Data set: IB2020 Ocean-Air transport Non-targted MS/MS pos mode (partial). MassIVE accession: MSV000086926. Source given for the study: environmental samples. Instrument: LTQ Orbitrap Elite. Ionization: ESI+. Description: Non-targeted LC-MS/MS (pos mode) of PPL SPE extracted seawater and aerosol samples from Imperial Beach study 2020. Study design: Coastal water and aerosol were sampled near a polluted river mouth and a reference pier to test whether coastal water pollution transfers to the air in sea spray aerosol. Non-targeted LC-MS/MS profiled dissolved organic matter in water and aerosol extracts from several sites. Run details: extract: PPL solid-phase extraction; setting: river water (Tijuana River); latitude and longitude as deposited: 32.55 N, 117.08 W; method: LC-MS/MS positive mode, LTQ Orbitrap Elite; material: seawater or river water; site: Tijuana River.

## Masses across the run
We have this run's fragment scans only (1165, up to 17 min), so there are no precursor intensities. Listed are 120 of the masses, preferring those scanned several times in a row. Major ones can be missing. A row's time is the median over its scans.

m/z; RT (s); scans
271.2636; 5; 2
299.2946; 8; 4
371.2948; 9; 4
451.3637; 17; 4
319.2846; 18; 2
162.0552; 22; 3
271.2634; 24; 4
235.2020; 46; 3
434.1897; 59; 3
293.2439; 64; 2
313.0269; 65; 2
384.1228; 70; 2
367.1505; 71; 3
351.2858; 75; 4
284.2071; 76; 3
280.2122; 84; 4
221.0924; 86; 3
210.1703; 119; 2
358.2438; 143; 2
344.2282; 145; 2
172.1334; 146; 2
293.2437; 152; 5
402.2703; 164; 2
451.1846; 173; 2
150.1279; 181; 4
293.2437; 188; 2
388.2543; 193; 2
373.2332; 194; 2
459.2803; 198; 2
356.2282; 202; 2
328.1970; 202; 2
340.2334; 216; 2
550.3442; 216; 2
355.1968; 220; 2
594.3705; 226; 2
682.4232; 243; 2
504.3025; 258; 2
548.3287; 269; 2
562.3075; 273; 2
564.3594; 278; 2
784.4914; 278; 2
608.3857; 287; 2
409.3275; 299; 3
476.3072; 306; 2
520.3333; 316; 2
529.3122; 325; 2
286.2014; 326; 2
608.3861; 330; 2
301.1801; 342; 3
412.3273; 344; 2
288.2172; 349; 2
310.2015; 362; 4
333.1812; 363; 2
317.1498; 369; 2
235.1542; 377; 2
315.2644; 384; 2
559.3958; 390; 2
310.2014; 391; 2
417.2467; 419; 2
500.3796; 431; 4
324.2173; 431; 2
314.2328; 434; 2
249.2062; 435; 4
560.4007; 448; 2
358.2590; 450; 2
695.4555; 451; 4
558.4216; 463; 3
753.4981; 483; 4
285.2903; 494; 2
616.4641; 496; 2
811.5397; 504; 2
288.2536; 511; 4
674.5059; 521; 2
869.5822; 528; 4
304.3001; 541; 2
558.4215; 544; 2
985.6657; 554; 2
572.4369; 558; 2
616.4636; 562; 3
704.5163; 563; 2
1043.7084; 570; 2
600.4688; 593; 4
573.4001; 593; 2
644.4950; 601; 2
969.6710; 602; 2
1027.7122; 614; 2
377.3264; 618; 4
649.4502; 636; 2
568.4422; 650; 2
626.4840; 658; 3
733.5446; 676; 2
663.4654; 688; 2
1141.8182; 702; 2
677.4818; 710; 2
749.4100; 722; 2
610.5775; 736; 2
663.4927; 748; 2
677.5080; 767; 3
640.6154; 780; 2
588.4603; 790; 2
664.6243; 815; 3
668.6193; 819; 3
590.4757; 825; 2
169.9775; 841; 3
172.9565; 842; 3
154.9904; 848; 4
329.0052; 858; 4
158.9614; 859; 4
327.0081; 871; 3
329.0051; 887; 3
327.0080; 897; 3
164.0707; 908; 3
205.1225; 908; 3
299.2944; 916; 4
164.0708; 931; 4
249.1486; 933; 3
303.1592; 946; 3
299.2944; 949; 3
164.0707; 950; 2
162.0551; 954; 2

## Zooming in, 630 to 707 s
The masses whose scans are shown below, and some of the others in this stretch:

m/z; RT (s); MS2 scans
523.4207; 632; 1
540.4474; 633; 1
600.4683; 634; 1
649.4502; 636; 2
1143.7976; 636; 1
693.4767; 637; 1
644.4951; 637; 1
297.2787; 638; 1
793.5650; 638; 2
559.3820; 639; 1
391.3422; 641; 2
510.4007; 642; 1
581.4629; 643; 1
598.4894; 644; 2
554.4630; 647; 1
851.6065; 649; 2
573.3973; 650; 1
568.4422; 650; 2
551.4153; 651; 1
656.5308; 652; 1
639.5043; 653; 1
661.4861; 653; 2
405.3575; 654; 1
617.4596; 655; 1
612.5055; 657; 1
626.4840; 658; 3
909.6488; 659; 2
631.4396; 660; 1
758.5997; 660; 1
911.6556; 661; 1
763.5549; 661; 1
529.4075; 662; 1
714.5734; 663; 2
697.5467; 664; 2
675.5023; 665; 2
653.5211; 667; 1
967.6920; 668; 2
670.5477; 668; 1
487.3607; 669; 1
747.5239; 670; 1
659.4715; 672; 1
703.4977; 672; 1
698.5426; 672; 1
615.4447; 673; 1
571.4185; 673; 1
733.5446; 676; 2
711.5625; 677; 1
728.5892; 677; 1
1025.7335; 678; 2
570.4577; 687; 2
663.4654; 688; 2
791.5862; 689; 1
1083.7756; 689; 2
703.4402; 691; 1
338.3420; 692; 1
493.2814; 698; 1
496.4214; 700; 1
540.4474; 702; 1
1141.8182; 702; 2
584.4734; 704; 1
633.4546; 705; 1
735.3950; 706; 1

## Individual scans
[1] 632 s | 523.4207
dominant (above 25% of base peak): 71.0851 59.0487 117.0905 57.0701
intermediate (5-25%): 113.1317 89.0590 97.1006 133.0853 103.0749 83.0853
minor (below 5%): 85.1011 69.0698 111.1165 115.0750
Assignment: Best ion formula, uncertain: C28H59O8+. Likely class: Organooxygen compounds.
Peak formulas, by exact mass: 117.0905: C6H13O2+; 113.1317: C8H17+; 103.0749: C5H11O2+; 97.1006: C7H13+; 85.1011: C6H13+; 83.0853: C6H11+; 71.0851: C5H11+; 59.0487: C3H7O+; 57.0701: C4H9+

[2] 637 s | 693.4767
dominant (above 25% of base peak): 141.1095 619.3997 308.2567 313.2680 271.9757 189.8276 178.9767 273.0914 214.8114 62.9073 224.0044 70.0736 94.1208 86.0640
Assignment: Best ion formula, uncertain: C34H70NaO12+. Another ion of the same compound would help confirm this. Some main peaks are unassigned, so the spectrum may be mixed.

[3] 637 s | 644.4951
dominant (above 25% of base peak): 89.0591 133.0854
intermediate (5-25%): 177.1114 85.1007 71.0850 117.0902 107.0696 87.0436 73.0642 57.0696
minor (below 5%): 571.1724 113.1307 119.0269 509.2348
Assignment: Tentatively CCCCCCCCCCCCOCCOCCOCCOCCOCCOCCOCCOCCOCCOCCO or a related isomer (C32H66O11, [M+NH4]+). Likely class: Organooxygen compounds.
Peak formulas, by exact mass: 177.1114: C8H17O4+; 133.0854: C6H13O3+; 117.0902: C6H13O2+; 107.0696: C4H11O3+; 89.0591: C4H9O2+; 87.0436: C4H7O2+; 85.1007: C6H13+; 73.0642: C4H9O+; 71.0850: C5H11+; 57.0696: C4H9+

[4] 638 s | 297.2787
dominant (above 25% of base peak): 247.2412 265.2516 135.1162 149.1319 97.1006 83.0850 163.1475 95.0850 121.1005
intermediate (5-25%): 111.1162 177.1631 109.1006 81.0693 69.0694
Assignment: C19H37O2+; most likely C19H36O2 as [M+H]+. No structure assigned. Likely class: Fatty Acyls.
Peak formulas, by exact mass: 265.2516: C18H33O+; 247.2412: C18H31+; 163.1475: C12H19+; 149.1319: C11H17+; 135.1162: C10H15+; 121.1005: C9H13+; 111.1162: C8H15+; 109.1006: C8H13+; 97.1006: C7H13+; 95.0850: C7H11+; 83.0850: C6H11+; 81.0693: C6H9+; 69.0694: C5H9+

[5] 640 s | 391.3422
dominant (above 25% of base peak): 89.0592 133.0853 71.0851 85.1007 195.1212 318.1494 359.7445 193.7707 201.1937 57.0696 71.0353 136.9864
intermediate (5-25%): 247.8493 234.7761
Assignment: Tentatively 2-[2-[2-(2-tetradecoxyethoxy)ethoxy]ethoxy]ethanol, CCCCCCCCCCCCCCOCCOCCOCCOCCO or a related isomer (C22H46O5, [M+H]+). Likely class: Organooxygen compounds.
Peak formulas, by exact mass: 195.1212: C8H19O5+; 85.1007: C6H13+; 71.0851: C5H11+; 57.0696: C4H9+

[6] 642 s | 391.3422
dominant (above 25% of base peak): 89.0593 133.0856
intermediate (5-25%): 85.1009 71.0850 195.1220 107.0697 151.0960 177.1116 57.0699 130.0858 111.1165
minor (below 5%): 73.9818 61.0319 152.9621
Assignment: Tentatively 2-[2-[2-(2-tetradecoxyethoxy)ethoxy]ethoxy]ethanol, CCCCCCCCCCCCCCOCCOCCOCCOCCO or a related isomer (C22H46O5, [M+H]+). Likely class: Organooxygen compounds.
Peak formulas, by exact mass: 195.1220: C8H19O5+; 151.0960: C6H15O4+; 111.1165: C8H15+; 107.0697: C4H11O3+; 85.1009: C6H13+; 71.0850: C5H11+; 57.0699: C4H9+

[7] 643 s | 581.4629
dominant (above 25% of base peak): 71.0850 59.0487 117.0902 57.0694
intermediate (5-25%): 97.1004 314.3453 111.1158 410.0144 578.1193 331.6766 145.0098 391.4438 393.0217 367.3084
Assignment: C31H65O9+; most likely C31H64O9 as [M+H]+. No structure assigned. This scan alone may not settle the call.
Chance of each structure for C31H64O9 [M+H]+: CCCCCCCCCCCCCCCOCCOCCOCCOCCOCCOCCOCCOCCO 0.32; other 0.68
Peak formulas, by exact mass: 117.0902: C6H13O2+; 111.1158: C8H15+; 97.1004: C7H13+; 71.0850: C5H11+; 59.0487: C3H7O+; 57.0694: C4H9+

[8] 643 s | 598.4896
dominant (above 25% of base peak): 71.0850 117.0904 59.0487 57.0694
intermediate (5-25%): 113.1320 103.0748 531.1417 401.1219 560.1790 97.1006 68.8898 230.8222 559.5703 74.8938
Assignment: Appears at about the same time as scan 7, and together they fit one molecule, C31H64O9, as [M+H]+ there and [M+NH4]+ here. That would make the ion C31H68NO9+.
Peak formulas, by exact mass: 117.0904: C6H13O2+; 113.1320: C8H17+; 103.0748: C5H11O2+; 97.1006: C7H13+; 71.0850: C5H11+; 59.0487: C3H7O+; 57.0694: C4H9+

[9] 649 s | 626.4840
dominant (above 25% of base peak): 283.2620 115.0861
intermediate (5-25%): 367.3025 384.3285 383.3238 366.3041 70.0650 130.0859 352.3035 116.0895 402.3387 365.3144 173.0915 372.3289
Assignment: [M+NH4]+ of C32H64O10; probably CCCCCCCCCCCCCCCC(=O)OCCOCCOCCOCCOCCOCCOCCOCCO or a near isomer.
Peak formulas, by exact mass: 283.2620: C18H35O2+

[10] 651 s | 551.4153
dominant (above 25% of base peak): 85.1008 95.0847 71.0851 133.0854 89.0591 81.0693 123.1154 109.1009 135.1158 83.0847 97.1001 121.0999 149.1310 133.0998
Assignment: Best ion formula, uncertain: C29H59O9+. Another ion of the same compound would help confirm this.
Peak formulas, by exact mass: 149.1310: C11H17+; 135.1158: C10H15+; 133.0998: C10H13+; 133.0854: C6H13O3+; 123.1154: C9H15+; 121.0999: C9H13+; 109.1009: C8H13+; 97.1001: C7H13+; 95.0847: C7H11+; 89.0591: C4H9O2+; 85.1008: C6H13+; 83.0847: C6H11+; 81.0693: C6H9+; 71.0851: C5H11+

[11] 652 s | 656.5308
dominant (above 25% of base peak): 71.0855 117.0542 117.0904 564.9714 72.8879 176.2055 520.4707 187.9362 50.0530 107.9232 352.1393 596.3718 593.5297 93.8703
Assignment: The ion is C34H74NO10+. This scan alone may not settle the call.

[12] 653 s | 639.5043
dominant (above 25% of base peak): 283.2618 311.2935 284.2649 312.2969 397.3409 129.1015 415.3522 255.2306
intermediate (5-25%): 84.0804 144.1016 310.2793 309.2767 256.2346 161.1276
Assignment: Fragments with one fitting formula: 161.1276 C7H17N2O2+, 144.1016 C7H14NO2+, 129.1015 C6H13N2O+, 84.0804 C5H10N+.

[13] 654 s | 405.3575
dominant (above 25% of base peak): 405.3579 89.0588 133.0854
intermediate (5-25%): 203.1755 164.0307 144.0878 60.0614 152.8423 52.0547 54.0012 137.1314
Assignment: The ion is C23H49O5+. This scan alone may not settle the call.

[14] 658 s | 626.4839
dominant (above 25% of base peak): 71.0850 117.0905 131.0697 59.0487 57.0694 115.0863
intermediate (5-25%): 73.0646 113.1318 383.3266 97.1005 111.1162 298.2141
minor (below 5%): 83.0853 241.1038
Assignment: C32H68NO10+; most likely C32H64O10 as [M+NH4]+. No structure assigned.
Peak formulas, by exact mass: 298.2141: C20H28NO+; 131.0697: C6H11O3+; 117.0905: C6H13O2+; 113.1318: C8H17+; 111.1162: C8H15+; 97.1005: C7H13+; 83.0853: C6H11+; 73.0646: C4H9O+; 71.0850: C5H11+; 59.0487: C3H7O+; 57.0694: C4H9+

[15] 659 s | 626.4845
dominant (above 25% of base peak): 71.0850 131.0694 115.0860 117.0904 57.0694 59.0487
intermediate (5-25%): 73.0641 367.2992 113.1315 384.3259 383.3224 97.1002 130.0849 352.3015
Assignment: C32H68NO10+; most likely C32H64O10 as [M+NH4]+. No structure assigned.
Peak formulas, by exact mass: 131.0694: C6H11O3+; 117.0904: C6H13O2+; 113.1315: C8H17+; 97.1002: C7H13+; 73.0641: C4H9O+; 71.0850: C5H11+; 59.0487: C3H7O+; 57.0694: C4H9+

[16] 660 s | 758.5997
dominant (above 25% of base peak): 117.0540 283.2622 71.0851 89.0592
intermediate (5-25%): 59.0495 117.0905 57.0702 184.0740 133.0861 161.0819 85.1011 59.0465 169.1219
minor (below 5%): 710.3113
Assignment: Best ion formula, uncertain: C39H84NO12+.
Peak formulas, by exact mass: 283.2622: C18H35O2+; 169.1219: C10H17O2+; 133.0861: C6H13O3+; 117.0905: C6H13O2+; 117.0540: C5H9O3+; 89.0592: C4H9O2+; 85.1011: C6H13+; 71.0851: C5H11+; 59.0495: C3H7O+; 57.0702: C4H9+

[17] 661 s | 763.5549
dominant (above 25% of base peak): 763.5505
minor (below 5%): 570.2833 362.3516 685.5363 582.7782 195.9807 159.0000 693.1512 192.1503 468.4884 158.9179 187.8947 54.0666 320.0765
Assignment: Best ion formula, uncertain: C39H80NaO12+. Another ion of the same compound would help confirm this.

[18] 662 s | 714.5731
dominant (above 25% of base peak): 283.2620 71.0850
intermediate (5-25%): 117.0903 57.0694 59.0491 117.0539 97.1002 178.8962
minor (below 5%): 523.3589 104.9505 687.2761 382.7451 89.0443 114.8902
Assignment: C37H80NO11+; most likely C37H76O11 as [M+NH4]+. No structure assigned. Likely class: Organooxygen compounds.
Chance of each structure for C37H76O11 [M+NH4]+: CCCCCCCCCCCCOCC(C)OCC(C)OCC(C)OCC(C)OCC(C)OCCOCCOCCOCCOCCO 0.33; CCCCCCCCCCCCCOCC(C)OCC(C)OCC(C)OCC(C)OCCOCCOCCOCCOCCOCCO 0.03; other 0.64
Peak formulas, by exact mass: 283.2620: C18H35O2+; 117.0903: C6H13O2+; 117.0539: C5H9O3+; 97.1002: C7H13+; 71.0850: C5H11+; 59.0491: C3H7O+; 57.0694: C4H9+

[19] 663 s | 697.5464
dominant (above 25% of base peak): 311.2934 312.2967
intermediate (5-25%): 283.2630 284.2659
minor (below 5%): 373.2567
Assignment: Best ion formula, uncertain: C37H77O11+. Another ion of the same compound would help confirm this.
Peak formulas, by exact mass: 373.2567: C20H37O6+; 311.2934: C20H39O2+

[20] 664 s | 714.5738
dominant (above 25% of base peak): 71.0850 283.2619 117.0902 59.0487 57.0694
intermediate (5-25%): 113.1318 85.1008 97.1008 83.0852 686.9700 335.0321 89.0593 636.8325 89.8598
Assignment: C37H80NO11+; most likely C37H76O11 as [M+NH4]+. No structure assigned. Likely class: Organooxygen compounds.
Chance of each structure for C37H76O11 [M+NH4]+: CCCCCCCCCCCCOCC(C)OCC(C)OCC(C)OCC(C)OCC(C)OCCOCCOCCOCCOCCO 0.33; CCCCCCCCCCCCCOCC(C)OCC(C)OCC(C)OCC(C)OCCOCCOCCOCCOCCOCCO 0.03; other 0.64
Peak formulas, by exact mass: 283.2619: C18H35O2+; 117.0902: C6H13O2+; 113.1318: C8H17+; 97.1008: C7H13+; 85.1008: C6H13+; 83.0852: C6H11+; 71.0850: C5H11+; 59.0487: C3H7O+; 57.0694: C4H9+

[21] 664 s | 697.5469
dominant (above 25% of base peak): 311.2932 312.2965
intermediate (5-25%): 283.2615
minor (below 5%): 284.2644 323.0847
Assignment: Best ion formula, uncertain: C37H77O11+. Another ion of the same compound would help confirm this.
Peak formulas, by exact mass: 311.2932: C20H39O2+; 283.2615: C18H35O2+

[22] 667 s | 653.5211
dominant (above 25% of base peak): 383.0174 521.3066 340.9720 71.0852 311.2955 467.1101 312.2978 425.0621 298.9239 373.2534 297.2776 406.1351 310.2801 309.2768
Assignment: Fragments with one fitting formula: 71.0852 C5H11+.

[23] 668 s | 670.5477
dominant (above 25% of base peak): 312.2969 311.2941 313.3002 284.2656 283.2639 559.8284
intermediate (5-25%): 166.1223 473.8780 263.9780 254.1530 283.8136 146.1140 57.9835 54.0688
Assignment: Best ion formula, uncertain: C35H76NO10+. This scan alone may not settle the call.

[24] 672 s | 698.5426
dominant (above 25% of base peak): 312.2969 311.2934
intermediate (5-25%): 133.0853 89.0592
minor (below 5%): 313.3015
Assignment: The ion is C36H76NO11+. This scan alone may not settle the call. Some main peaks are unassigned, so the spectrum may be mixed.

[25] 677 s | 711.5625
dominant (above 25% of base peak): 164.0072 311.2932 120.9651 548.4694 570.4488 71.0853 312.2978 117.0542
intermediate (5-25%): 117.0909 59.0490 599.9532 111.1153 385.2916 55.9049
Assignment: The ion is C38H79O11+. Another ion of the same compound would help confirm this.

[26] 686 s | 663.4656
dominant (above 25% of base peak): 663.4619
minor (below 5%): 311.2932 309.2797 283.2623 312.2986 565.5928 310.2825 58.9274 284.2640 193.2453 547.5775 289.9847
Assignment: The ion is C33H68NaO11+. Another ion of the same compound would help confirm this.

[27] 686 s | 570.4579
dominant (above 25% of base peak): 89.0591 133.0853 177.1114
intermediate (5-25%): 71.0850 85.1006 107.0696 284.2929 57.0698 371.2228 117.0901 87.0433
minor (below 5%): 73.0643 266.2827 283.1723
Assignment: Tentatively CCCCCCCCCCCCCOCCOCCOCCOCCOCCOCCOCCOCCO or a related isomer (C29H60O9, [M+NH4]+). Likely class: Organooxygen compounds.
Chance of each structure for C29H60O9 [M+NH4]+: CCCCCCCCCCCCCOCCOCCOCCOCCOCCOCCOCCOCCO 0.26; CC(C)CCCCCCCCCCOCCOCCOCCOCCOCCOCCOCCOCCO 0.10; other 0.64
Peak formulas, by exact mass: 284.2929: C18H38NO+; 266.2827: C18H36N+; 177.1114: C8H17O4+; 133.0853: C6H13O3+; 117.0901: C6H13O2+; 107.0696: C4H11O3+; 89.0591: C4H9O2+; 87.0433: C4H7O2+; 85.1006: C6H13+; 73.0643: C4H9O+; 71.0850: C5H11+; 57.0698: C4H9+

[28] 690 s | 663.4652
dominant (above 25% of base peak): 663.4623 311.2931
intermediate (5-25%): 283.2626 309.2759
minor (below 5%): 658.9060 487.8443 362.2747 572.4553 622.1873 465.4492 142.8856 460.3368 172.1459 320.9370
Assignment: Best ion formula, uncertain: C33H68NaO11+. Another ion of the same compound would help confirm this.
Peak formulas, by exact mass: 663.4623: precursor; 311.2931: C20H39O2+; 309.2759: C18H38NaO2+; 283.2626: C18H35O2+

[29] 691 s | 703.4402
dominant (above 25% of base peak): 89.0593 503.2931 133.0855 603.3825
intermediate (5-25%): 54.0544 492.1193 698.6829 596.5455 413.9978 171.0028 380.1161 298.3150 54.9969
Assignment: Fragments with one fitting formula: 133.0855 C6H13O3+, 89.0593 C4H9O2+.

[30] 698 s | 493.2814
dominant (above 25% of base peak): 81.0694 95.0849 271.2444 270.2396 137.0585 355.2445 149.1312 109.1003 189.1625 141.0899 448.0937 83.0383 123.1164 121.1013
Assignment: C22H46NaO8S+; most likely C22H46O8S as [M+Na]+. No structure assigned. This scan alone may not settle the call.
Peak formulas, by exact mass: 355.2445: C18H36NaO5+; 271.2444: C17H35S+; 189.1625: C14H21+; 149.1312: C11H17+; 141.0899: C8H13O2+; 137.0585: C8H9O2+; 123.1164: C9H15+; 121.1013: C9H13+; 109.1003: C8H13+; 95.0849: C7H11+; 81.0694: C6H9+

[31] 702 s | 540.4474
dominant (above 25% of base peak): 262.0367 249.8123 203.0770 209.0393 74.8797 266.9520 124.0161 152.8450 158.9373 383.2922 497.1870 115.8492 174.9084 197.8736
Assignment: The ion is C28H62NO8+. This scan alone may not settle the call.

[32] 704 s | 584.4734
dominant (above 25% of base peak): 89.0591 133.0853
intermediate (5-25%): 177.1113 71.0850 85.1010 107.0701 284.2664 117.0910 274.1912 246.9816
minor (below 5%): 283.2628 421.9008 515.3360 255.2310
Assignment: Tentatively CCCCCCCCCCCCCCOCCOCCOCCOCCOCCOCCOCCOCCO or a related isomer (C30H62O9, [M+NH4]+). Likely class: Organooxygen compounds.
Chance of each structure for C30H62O9 [M+NH4]+: CCCCCCCCCCCCCCOCCOCCOCCOCCOCCOCCOCCOCCO 0.44; other 0.56
Peak formulas, by exact mass: 177.1113: C8H17O4+; 133.0853: C6H13O3+; 117.0910: C6H13O2+; 107.0701: C4H11O3+; 89.0591: C4H9O2+; 85.1010: C6H13+; 71.0850: C5H11+

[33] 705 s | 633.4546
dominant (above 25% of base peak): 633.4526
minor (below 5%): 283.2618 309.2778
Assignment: C32H66NaO10+; most likely C32H66O10 as [M+Na]+. No structure assigned. Likely class: Organooxygen compounds. Another ion of the same compound would help confirm this.
Peak formulas, by exact mass: 633.4526: precursor; 309.2778: C20H37O2+; 283.2618: C18H35O2+

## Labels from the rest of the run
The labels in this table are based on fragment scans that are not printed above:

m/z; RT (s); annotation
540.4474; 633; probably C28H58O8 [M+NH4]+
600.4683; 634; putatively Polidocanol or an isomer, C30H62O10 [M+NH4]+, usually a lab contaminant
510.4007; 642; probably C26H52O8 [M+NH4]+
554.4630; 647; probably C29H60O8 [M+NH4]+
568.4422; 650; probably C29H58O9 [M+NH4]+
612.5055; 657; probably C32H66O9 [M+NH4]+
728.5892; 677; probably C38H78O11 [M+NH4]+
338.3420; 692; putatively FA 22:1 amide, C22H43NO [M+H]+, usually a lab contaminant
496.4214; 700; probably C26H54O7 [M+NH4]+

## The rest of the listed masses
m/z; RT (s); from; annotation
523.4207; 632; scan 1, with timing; probably [M+H]+ of the molecule that gives 540.4474 (C28H58O8)
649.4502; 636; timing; probably [M+Na]+ of the molecule that gives 644.4951 (tentatively CCCCCCCCCCCCOCCOCCOCCOCCOCCOCCOCCOCCOCCOCCO or an isomer), usually a lab contaminant
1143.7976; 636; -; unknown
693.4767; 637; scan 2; tentatively C34H70NaO12+ (the spectrum may be mixed)
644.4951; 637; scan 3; tentatively CCCCCCCCCCCCOCCOCCOCCOCCOCCOCCOCCOCCOCCOCCO or an isomer, C32H66O11 [M+NH4]+, usually a lab contaminant
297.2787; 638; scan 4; probably C19H36O2 [M+H]+
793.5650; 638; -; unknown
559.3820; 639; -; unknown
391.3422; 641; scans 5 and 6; tentatively 2-[2-[2-(2-tetradecoxyethoxy)ethoxy]ethoxy]ethanol or an isomer, C22H46O5 [M+H]+, usually a lab contaminant
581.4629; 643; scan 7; probably C31H64O9 [M+H]+
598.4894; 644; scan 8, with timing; probably [M+NH4]+ of the molecule that gives 581.4629 (C31H64O9)
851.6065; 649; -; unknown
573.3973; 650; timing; probably [M+Na]+ of the molecule that gives 568.4422 (C29H58O9)
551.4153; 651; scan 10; tentatively C29H59O9+
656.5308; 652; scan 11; probably C34H74NO10+
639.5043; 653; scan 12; unknown
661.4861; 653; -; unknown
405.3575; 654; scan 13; probably C23H49O5+
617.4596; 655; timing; probably [M+Na]+ of the molecule that gives 612.5055 (C32H66O9)
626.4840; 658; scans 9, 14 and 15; likely CCCCCCCCCCCCCCCC(=O)OCCOCCOCCOCCOCCOCCOCCOCCO or an isomer, C32H64O10 [M+NH4]+, usually a lab contaminant
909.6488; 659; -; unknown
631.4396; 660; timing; probably [M+Na]+ of the molecule that gives 626.4840 (C32H64O10), usually a lab contaminant
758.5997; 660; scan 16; tentatively C39H84NO12+
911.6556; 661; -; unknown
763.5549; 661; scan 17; tentatively C39H80NaO12+
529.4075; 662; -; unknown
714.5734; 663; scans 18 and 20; probably C37H76O11 [M+NH4]+
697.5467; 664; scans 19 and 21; tentatively C37H77O11+
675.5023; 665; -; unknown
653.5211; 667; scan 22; unknown
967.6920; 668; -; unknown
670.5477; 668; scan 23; tentatively C35H76NO10+
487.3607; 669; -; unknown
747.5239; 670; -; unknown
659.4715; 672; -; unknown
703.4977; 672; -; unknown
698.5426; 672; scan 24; probably C36H76NO11+ (the spectrum may be mixed)
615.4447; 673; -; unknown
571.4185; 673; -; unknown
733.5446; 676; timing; probably [M+Na]+ of the molecule that gives 728.5892 (C38H78O11)
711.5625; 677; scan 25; probably C38H79O11+
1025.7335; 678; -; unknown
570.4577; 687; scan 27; tentatively CCCCCCCCCCCCCOCCOCCOCCOCCOCCOCCOCCOCCO or an isomer, C29H60O9 [M+NH4]+, usually a lab contaminant
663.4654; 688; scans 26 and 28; probably C33H68NaO11+
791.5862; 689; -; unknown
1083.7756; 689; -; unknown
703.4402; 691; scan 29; unknown
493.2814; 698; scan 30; probably C22H46O8S [M+Na]+
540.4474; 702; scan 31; probably C28H62NO8+
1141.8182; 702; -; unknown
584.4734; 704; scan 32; tentatively CCCCCCCCCCCCCCOCCOCCOCCOCCOCCOCCOCCOCCO or an isomer, C30H62O9 [M+NH4]+, usually a lab contaminant
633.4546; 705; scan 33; probably C32H66O10 [M+Na]+
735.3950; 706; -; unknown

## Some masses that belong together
- At 633 s, 2 masses probably come from one molecule, C28H58O8: 540.4474 [M+NH4]+ and 523.4207 [M+H]+.
- At 637 s, 2 masses probably come from one molecule, tentatively CCCCCCCCCCCCOCCOCCOCCOCCOCCOCCOCCOCCOCCOCCO or an isomer (C32H66O11), usually a lab contaminant: 644.4951 [M+NH4]+ and 649.4502 [M+Na]+.
- At 643 s, 2 masses probably come from one molecule, C31H64O9: 581.4629 [M+H]+ and 598.4894 [M+NH4]+.
- At 650 s, 2 masses probably come from one molecule, C29H58O9: 568.4422 [M+NH4]+ and 573.3973 [M+Na]+.
- At 657 s, 2 masses probably come from one molecule, C32H66O9: 612.5055 [M+NH4]+ and 617.4596 [M+Na]+.
- At 658 s, 2 masses probably come from one molecule, likely CCCCCCCCCCCCCCCC(=O)OCCOCCOCCOCCOCCOCCOCCOCCO or an isomer (C32H64O10), usually a lab contaminant: 626.4840 [M+NH4]+ and 631.4396 [M+Na]+.
- At 677 s, 2 masses probably come from one molecule, C38H78O11: 728.5892 [M+NH4]+ and 733.5446 [M+Na]+.